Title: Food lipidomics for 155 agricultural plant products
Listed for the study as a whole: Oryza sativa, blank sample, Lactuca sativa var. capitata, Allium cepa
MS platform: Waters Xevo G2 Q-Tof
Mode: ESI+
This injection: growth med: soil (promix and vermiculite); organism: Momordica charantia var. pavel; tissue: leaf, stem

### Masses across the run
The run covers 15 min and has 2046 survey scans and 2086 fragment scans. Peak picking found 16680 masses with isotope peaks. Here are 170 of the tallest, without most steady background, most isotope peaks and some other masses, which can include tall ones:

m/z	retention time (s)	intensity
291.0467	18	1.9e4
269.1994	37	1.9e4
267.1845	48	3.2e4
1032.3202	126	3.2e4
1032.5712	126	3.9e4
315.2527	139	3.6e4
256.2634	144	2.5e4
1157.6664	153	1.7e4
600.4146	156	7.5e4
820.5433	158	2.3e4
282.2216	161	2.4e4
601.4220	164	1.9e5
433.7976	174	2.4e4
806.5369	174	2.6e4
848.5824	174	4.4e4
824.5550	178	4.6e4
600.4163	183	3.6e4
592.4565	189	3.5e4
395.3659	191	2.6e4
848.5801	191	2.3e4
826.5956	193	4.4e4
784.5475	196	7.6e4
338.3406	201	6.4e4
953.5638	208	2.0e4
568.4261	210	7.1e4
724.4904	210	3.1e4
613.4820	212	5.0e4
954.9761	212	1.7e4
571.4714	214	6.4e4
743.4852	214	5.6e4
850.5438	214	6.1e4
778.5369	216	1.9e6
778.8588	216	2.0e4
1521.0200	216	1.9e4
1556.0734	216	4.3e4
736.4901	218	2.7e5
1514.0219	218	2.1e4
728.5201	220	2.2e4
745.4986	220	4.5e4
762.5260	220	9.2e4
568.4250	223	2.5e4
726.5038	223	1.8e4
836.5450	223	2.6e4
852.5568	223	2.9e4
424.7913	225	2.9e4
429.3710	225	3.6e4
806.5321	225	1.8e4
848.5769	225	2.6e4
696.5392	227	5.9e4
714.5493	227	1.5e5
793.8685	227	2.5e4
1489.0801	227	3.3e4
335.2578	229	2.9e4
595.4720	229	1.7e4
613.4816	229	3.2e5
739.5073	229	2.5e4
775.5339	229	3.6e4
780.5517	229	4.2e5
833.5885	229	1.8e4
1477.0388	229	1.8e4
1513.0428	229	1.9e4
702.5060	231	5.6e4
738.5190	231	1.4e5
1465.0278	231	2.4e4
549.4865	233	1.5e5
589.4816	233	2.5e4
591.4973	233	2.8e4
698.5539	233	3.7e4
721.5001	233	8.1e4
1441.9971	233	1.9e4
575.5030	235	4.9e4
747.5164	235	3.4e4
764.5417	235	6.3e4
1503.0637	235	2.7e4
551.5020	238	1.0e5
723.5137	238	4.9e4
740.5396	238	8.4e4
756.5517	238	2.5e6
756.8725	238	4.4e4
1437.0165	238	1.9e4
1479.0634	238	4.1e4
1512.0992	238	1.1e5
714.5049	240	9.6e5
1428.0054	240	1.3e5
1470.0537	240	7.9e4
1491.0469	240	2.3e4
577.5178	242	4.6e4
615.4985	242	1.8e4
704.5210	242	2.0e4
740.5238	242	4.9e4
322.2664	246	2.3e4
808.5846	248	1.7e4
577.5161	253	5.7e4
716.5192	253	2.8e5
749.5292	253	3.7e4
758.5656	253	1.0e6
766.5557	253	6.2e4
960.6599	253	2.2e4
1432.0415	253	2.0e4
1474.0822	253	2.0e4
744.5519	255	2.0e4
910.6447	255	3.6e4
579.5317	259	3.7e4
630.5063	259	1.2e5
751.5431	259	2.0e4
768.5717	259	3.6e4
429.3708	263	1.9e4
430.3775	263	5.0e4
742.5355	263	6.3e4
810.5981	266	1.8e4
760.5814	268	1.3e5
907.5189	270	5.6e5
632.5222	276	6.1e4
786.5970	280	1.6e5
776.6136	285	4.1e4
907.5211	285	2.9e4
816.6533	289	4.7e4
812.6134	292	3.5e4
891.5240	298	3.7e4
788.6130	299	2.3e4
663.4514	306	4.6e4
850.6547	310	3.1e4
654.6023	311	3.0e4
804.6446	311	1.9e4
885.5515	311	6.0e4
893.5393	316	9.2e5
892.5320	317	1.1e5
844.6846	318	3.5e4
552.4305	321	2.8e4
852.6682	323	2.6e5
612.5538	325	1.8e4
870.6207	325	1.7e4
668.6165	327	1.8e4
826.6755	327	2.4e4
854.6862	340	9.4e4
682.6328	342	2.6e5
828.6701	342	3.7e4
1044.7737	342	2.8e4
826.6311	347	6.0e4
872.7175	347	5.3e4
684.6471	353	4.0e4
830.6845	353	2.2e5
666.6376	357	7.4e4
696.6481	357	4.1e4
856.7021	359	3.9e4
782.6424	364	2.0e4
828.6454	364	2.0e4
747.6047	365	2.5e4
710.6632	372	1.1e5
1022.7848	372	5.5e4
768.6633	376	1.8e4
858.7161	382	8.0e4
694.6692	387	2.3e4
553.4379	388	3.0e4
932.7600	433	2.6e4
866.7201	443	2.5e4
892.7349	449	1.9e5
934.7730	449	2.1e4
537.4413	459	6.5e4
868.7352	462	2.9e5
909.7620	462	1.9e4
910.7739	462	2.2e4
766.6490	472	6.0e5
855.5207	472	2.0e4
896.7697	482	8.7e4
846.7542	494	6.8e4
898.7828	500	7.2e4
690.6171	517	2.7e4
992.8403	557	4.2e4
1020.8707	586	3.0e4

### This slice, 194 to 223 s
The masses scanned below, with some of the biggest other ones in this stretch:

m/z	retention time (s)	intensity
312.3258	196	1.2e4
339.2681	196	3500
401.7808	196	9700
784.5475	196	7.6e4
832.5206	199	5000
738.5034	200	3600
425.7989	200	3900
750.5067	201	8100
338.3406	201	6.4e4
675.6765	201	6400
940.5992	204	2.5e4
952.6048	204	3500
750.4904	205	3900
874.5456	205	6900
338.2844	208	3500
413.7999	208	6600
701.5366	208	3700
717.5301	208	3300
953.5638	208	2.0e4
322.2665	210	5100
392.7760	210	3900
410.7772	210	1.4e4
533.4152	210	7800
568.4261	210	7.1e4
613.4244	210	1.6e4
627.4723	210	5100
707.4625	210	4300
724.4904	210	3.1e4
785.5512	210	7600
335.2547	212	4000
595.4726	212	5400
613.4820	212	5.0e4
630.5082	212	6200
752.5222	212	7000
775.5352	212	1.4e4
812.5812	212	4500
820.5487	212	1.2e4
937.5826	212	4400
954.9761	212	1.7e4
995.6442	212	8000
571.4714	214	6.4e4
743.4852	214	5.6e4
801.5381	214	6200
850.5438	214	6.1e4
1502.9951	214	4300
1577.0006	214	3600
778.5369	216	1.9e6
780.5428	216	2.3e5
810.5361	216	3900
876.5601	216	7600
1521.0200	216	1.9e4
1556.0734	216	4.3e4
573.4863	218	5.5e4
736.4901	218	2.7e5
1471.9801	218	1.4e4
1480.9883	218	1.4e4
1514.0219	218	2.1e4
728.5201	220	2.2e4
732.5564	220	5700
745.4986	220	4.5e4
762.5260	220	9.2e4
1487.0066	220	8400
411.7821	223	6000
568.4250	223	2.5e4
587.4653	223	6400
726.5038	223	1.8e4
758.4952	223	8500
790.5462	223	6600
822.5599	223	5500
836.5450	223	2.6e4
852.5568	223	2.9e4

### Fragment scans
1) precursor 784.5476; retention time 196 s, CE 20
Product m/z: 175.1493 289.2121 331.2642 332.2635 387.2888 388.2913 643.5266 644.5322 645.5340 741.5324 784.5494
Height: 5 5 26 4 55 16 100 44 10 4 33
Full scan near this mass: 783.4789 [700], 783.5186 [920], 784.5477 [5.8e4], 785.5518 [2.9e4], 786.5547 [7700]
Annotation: Ion C43H79NO9P+, likely [M+H]+ of C43H78NO9P; structure open. (p = 0.81).
Peaks:
784.5494 = precursor
643.5266 = C41H71O5+
387.2888 = C25H39O3+
331.2642 = C22H35O2+
175.1493 = C13H19+

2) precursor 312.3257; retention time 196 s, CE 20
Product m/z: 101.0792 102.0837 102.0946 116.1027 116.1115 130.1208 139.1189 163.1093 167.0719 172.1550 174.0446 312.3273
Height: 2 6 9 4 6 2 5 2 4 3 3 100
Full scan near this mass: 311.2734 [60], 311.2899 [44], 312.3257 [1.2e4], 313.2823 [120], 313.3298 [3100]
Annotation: Best ion formula, uncertain: C20H42NO+. This scan alone may not settle the call.

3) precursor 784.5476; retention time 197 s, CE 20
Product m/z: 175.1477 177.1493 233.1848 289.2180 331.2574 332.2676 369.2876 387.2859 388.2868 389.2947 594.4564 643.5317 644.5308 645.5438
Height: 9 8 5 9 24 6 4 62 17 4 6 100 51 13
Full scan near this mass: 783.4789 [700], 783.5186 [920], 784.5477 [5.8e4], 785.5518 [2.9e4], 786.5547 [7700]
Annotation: Best ion formula, uncertain: C43H79NO9P+. (p = 0.82).
Peaks:
643.5317 = C41H71O5+
387.2859 = C25H39O3+
289.2180 = C19H29O2+
177.1493 = C9H21O3+
175.1477 = C13H19+

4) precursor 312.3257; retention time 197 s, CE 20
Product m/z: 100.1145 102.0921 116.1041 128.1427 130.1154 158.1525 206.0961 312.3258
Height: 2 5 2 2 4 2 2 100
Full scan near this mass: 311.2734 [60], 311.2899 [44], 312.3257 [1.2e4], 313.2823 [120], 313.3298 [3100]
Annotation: Best ion formula, uncertain: C20H42NO+.

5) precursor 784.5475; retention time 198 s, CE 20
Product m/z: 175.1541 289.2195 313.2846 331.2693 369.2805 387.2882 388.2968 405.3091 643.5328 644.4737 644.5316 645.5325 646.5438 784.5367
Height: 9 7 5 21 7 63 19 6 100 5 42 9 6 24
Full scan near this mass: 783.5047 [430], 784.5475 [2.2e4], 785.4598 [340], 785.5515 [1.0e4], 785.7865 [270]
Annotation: Ion C43H79NO9P+, likely [M+H]+ of C43H78NO9P; structure open. (p = 0.79).
Peaks:
646.5438 = C40H72NO5+
643.5328 = C41H71O5+
387.2882 = C25H39O3+
289.2195 = C19H29O2+

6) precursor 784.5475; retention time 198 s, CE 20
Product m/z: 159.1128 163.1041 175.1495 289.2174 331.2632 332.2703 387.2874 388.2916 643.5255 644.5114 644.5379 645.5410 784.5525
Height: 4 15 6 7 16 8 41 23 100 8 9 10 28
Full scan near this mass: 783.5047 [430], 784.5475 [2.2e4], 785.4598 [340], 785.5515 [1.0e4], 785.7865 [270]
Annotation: Best ion formula, uncertain: C43H79NO9P+. (p = 0.82).
Peaks:
784.5525 = precursor
644.5379 = C37H75NO5P+
387.2874 = C25H39O3+
331.2632 = C22H35O2+
289.2174 = C19H29O2+
175.1495 = C13H19+

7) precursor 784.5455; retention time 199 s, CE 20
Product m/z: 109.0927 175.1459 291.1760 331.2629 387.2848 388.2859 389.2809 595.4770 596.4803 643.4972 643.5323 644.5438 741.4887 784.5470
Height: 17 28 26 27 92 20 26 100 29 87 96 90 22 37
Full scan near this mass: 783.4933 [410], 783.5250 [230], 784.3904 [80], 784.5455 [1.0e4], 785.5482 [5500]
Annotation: Best ion formula, uncertain: C43H79NO9P+. (p = 0.58).
Peaks:
784.5470 = precursor
643.5323 = C41H71O5+
331.2629 = C22H35O2+
291.1760 = C21H23O+

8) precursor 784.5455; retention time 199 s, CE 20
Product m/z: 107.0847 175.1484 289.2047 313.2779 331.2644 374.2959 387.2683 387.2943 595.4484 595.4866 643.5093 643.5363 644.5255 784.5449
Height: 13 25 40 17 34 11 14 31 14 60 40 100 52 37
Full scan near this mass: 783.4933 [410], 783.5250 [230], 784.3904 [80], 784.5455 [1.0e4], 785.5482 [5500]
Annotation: Best ion formula, uncertain: C43H79NO9P+. This scan alone may not settle the call. (p = 0.73).
Peaks:
784.5449 = precursor
644.5255 = C40H70NO5+
595.4484 = C35H64O5P+
331.2644 = C22H35O2+
175.1484 = C13H19+
107.0847 = C8H11+

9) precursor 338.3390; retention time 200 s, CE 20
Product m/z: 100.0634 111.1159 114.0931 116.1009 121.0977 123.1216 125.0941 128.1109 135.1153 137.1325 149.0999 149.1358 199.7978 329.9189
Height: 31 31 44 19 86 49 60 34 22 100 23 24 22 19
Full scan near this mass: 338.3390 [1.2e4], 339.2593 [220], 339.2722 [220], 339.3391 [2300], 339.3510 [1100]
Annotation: Best ion formula, uncertain: C22H44NO+. Some main peaks are unassigned, so the spectrum may be mixed.

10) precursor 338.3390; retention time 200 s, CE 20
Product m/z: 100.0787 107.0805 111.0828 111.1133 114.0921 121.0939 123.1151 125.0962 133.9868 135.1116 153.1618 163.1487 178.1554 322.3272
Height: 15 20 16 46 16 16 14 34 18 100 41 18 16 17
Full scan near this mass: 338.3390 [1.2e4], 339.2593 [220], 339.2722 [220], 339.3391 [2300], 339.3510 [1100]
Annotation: Composition C22H44NO+; not identified further. This scan alone may not settle the call. Some main peaks are unassigned, so the spectrum may be mixed.

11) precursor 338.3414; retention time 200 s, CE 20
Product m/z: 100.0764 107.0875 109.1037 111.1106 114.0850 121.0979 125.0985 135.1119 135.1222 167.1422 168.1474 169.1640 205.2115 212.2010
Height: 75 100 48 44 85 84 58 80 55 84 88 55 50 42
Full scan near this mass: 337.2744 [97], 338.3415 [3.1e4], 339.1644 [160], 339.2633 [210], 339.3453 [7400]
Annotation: Composition C22H44NO+; not identified further. This scan alone may not settle the call. Some main peaks are unassigned, so the spectrum may be mixed.

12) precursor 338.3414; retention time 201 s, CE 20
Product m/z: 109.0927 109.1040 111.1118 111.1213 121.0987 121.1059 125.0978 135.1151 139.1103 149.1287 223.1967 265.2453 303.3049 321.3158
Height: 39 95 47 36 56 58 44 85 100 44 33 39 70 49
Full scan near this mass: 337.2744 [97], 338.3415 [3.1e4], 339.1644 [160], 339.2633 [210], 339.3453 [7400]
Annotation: Best ion formula, uncertain: C22H44NO+. Some main peaks are unassigned, so the spectrum may be mixed.

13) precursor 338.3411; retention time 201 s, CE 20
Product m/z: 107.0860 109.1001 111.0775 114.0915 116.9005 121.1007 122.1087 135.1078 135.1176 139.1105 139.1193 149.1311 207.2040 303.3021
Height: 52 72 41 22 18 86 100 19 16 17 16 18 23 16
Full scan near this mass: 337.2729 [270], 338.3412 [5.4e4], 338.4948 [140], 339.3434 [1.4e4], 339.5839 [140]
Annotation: Best ion formula, uncertain: C22H44NO+. (p = 0.86).
Peaks:
303.3021 = C22H39+ (loss of H2O + NH3)
149.1311 = C11H17+
139.1105 = C9H15O+
135.1176 = C10H15+
114.0915 = C6H12NO+
109.1001 = C8H13+
107.0860 = C8H11+

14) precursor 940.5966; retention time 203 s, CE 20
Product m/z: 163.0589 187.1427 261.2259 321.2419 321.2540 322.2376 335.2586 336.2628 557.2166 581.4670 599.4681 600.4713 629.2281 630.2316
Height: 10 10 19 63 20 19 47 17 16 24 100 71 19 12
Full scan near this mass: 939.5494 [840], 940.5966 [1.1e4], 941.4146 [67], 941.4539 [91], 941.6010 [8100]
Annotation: Fragments are those of a digalactosyldiacylglycerol. Mass fits DGDG 17:3_18:3, C50H82O15, as [M+NH4]+.
Peaks:
599.4681 = C38H63O5+
581.4670 = C31H65O9+
335.2586 = C21H35O3+
322.2376 = C19H32NO3+
321.2419 = C20H33O3+
163.0589 = C6H11O5+

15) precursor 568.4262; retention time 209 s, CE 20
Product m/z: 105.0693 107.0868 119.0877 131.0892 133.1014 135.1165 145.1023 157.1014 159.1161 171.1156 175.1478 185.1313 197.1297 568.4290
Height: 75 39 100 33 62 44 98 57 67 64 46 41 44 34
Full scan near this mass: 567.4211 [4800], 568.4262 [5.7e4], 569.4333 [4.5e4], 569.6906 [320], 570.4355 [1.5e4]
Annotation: Best ion formula, uncertain: C40H55O2+. The selected precursor is its M+1 isotope peak. (p = 0.80)

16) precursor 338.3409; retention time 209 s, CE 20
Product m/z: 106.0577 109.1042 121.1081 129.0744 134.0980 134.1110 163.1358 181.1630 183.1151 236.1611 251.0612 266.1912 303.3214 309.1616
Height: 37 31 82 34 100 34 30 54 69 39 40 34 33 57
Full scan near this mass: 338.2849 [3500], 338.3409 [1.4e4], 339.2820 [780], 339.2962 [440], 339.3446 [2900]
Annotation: Composition C22H44NO+; not identified further. This scan alone may not settle the call. Some main peaks are unassigned, so the spectrum may be mixed.

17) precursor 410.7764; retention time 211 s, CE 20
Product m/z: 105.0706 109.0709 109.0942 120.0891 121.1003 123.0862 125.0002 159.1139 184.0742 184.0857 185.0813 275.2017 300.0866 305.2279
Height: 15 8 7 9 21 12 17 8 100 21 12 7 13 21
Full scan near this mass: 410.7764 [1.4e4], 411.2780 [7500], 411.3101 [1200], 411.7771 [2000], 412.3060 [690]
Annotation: Likely multiply charged ion. Another ion of the same compound would help confirm this. (p = 0.90)

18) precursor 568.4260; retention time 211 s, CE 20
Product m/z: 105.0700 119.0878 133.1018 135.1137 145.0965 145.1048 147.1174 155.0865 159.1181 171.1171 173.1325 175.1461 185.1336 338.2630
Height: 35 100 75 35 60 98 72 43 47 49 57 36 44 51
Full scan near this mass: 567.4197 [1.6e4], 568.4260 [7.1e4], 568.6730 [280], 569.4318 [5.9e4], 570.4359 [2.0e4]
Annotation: Best ion formula, uncertain: C40H55O2+. The selected precursor is its M+1 isotope peak.

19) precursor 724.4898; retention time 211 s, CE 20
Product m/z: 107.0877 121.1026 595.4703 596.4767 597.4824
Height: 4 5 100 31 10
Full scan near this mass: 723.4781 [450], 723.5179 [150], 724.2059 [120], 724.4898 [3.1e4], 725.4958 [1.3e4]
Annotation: Composition C40H71NO8P+; not identified further.

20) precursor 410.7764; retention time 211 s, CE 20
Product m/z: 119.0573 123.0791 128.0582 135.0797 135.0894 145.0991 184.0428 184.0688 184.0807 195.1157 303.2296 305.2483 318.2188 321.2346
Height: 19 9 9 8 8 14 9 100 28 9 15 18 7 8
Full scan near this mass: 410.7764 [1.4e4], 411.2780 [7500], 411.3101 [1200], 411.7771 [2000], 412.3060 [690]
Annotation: Likely multiply charged ion. Another ion of the same compound would help confirm this. (p = 0.90)

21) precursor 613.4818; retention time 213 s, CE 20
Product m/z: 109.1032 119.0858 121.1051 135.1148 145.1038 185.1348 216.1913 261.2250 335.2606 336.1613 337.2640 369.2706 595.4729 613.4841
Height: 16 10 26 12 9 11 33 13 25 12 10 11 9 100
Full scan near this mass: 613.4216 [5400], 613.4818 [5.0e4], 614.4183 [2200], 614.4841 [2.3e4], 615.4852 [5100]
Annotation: Best ion formula, uncertain: C39H65O5+. This scan alone may not settle the call. Some main peaks are unassigned, so the spectrum may be mixed.

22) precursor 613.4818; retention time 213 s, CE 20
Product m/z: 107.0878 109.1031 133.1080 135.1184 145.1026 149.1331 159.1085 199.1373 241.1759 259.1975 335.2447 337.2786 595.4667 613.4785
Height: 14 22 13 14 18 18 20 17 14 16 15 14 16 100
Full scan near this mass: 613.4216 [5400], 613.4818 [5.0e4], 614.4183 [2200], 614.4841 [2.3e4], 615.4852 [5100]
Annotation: Composition C39H65O5+; not identified further. This scan alone may not settle the call.

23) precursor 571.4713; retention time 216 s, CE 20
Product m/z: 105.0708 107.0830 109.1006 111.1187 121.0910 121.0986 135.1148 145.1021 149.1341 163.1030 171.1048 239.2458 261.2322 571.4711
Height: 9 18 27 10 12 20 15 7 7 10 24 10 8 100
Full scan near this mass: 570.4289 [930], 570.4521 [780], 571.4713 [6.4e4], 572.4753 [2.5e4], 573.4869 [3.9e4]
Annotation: Best ion formula, uncertain: C37H63O4+. This scan alone may not settle the call.

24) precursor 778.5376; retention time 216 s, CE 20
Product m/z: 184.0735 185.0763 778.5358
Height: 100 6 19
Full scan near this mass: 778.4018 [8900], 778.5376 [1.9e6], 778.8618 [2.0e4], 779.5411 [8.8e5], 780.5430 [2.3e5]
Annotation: [M+H]+ of PC 36:6, C44H76NO8P (rule-based lipid annotation). Only the total of carbons and double bonds is known.
Peaks:
778.5358 = precursor
184.0735 = C5H15NO4P+

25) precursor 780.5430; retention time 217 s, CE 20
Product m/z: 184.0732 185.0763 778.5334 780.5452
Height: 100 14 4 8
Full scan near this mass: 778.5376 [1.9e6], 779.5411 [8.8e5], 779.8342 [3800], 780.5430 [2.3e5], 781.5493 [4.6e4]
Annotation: Likely the lipid PC 36:6 (C44H76NO8P, [M+H]+). The selected precursor is its M+2 isotope peak. (p = 0.76)

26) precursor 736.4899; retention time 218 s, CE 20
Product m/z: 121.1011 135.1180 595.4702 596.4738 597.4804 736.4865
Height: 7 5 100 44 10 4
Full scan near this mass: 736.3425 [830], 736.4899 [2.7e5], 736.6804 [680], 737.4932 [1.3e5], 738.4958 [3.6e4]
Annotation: Fragments are those of a phosphatidylethanolamine. Mass fits PE 36:6, C41H70NO8P, as [M+H]+.
Peaks:
736.4865 = precursor
135.1180 = C10H15+

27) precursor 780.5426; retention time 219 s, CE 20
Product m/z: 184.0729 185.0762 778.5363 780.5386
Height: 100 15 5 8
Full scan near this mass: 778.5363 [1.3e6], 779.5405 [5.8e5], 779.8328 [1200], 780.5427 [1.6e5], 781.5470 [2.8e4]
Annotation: Likely the lipid PC 36:6 (C44H76NO8P, [M+H]+). The selected precursor is its M+2 isotope peak. (p = 0.77)

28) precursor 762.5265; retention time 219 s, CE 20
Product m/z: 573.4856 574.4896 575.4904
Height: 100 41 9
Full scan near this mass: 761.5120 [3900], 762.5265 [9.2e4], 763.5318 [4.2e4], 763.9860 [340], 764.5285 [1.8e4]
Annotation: Fragments are those of a phosphatidylglycerol (or its isomer BMP). Mass fits PG 34:3, C40H73O10P, as [M+NH4]+.

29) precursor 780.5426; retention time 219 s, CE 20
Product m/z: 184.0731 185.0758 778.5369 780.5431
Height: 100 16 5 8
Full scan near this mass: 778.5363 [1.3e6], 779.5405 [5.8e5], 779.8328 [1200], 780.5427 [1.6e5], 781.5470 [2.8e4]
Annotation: Likely the lipid PC 36:6 (C44H76NO8P, [M+H]+). The selected precursor is its M+2 isotope peak. (p = 0.75)

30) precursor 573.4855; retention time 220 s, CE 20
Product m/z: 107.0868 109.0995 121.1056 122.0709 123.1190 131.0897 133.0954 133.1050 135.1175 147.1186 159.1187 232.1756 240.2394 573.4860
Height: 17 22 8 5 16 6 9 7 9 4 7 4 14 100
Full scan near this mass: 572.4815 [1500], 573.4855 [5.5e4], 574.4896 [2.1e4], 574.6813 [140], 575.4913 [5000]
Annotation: Appears at about the same time as scan 28, whose fragments include this mass, so it may be a piece formed before the scan. Going by this scan only: Best ion formula, uncertain: C37H65O4+. This scan alone may not settle the call.

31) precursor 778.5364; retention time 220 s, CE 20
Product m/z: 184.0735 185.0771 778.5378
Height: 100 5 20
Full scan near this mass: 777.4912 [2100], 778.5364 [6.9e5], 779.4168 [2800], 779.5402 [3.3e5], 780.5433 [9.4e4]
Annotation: Ion C44H77NO8P+, likely [M+H]+ of C44H76NO8P; structure open. (p = 0.81). Likely class: Glycerophospholipids.
Peaks:
778.5378 = precursor
184.0735 = C5H15NO4P+

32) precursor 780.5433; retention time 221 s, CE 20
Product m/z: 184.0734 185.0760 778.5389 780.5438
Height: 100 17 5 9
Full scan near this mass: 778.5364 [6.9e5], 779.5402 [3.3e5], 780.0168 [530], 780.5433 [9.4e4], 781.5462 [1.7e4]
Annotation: Ion C44H79NO8P+, likely [M+H]+ of C44H78NO8P; structure open. (p = 0.73). Likely class: Glycerophospholipids. This scan alone may not settle the call.
Peaks:
184.0734 = C5H15NO4P+

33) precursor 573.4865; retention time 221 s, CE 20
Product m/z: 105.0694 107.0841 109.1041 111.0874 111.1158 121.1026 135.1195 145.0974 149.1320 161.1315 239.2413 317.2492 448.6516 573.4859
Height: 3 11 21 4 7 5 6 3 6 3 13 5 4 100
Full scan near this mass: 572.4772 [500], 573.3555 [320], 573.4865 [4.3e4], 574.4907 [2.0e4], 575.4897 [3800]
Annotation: Elutes with scan 28, whose fragments include this mass, so it may be a piece formed before the scan. Going by this scan only: Best ion formula, uncertain: C37H65O4+. This scan alone may not settle the call.

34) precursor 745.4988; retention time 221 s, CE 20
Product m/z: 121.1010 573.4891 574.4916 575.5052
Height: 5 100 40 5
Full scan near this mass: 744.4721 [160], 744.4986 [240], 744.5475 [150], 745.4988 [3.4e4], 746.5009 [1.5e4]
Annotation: Comes out with scan 28, and together they fit one molecule, C40H73O10P, as [M+NH4]+ there and [M+H]+ here. The ion is then C40H74O10P+.
Peaks:
575.5052 = C37H67O4+
573.4891 = C37H65O4+

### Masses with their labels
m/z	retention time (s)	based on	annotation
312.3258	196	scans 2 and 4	tentatively C20H42NO+
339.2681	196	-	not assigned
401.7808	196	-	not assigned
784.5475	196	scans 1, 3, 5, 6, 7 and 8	probably C43H78NO9P [M+H]+
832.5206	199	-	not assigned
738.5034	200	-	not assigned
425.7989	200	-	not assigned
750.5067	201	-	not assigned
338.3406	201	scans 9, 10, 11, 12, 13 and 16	tentatively C22H44NO+ (the spectrum may be mixed)
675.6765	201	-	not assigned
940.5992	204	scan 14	DGDG 17:3_18:3, C50H82O15 [M+NH4]+
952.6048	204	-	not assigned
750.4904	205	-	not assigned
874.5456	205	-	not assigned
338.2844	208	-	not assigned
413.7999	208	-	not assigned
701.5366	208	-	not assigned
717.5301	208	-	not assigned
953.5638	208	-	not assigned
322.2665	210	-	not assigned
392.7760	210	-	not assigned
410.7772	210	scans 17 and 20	probably a multiply charged ion
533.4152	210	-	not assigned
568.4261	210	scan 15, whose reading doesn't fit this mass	not assigned
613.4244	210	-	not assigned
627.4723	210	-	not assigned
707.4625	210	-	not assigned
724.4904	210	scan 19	probably C40H71NO8P+
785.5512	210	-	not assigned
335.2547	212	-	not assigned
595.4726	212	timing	probably [M+H-H2O]+ of the molecule that gives 613.4820 (tentatively C39H64O5)
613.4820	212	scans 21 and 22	tentatively C39H65O5+ (the spectrum may be mixed), which with 630.5082 and 595.4726 fits [M+H]+ of C39H64O5
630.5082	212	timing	probably [M+NH4]+ of the molecule that gives 613.4820 (tentatively C39H64O5)
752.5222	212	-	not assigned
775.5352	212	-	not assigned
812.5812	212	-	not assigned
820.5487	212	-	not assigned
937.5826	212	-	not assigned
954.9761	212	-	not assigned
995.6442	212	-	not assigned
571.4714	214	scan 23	tentatively C37H63O4+
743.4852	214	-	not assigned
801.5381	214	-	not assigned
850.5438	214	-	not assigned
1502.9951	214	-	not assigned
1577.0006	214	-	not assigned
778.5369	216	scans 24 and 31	PC 36:6, C44H76NO8P [M+H]+
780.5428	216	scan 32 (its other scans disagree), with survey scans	probably an isotope peak of 778.5369, and not the ion that its scan alone suggests
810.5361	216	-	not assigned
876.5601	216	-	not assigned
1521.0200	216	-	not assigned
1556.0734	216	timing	probably [2M+H]+ of the molecule that gives 778.5369 (PC 36:6)
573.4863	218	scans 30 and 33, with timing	C37H65O4+, probably an in-source fragment of the molecule that gives 762.5260 (PG 34:3 or its isomer BMP)
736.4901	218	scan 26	PE 36:6, C41H70NO8P [M+H]+
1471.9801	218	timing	probably [2M+H]+ of the molecule that gives 736.4901 (PE 36:6)
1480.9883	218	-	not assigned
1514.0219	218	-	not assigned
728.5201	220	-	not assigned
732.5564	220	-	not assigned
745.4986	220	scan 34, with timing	probably [M+H]+ of the molecule that gives 762.5260 (PG 34:3 or its isomer BMP)
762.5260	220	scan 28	PG 34:3 or its isomer BMP, C40H73O10P [M+NH4]+
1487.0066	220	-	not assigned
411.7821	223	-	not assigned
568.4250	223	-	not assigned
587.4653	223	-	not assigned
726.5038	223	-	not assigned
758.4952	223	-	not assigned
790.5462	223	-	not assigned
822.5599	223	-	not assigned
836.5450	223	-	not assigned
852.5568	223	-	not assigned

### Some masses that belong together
- At 212 s, 3 masses probably come from one molecule, C39H64O5: 613.4820 [M+H]+, 630.5082 [M+NH4]+ and 595.4726 [M+H-H2O]+.
- At 216 s, 2 masses probably come from one molecule, PC 36:6 (C44H76NO8P): 778.5369 [M+H]+ and 1556.0734 [2M+H]+.
- At 218 s, 2 masses probably come from one molecule, PE 36:6 (C41H70NO8P): 736.4901 [M+H]+ and 1471.9801 [2M+H]+.
- At 220 s, 3 masses probably come from one molecule, PG 34:3 or its isomer BMP (C40H73O10P): 762.5260 [M+NH4]+, 745.4986 [M+H]+ and 573.4863 fragment.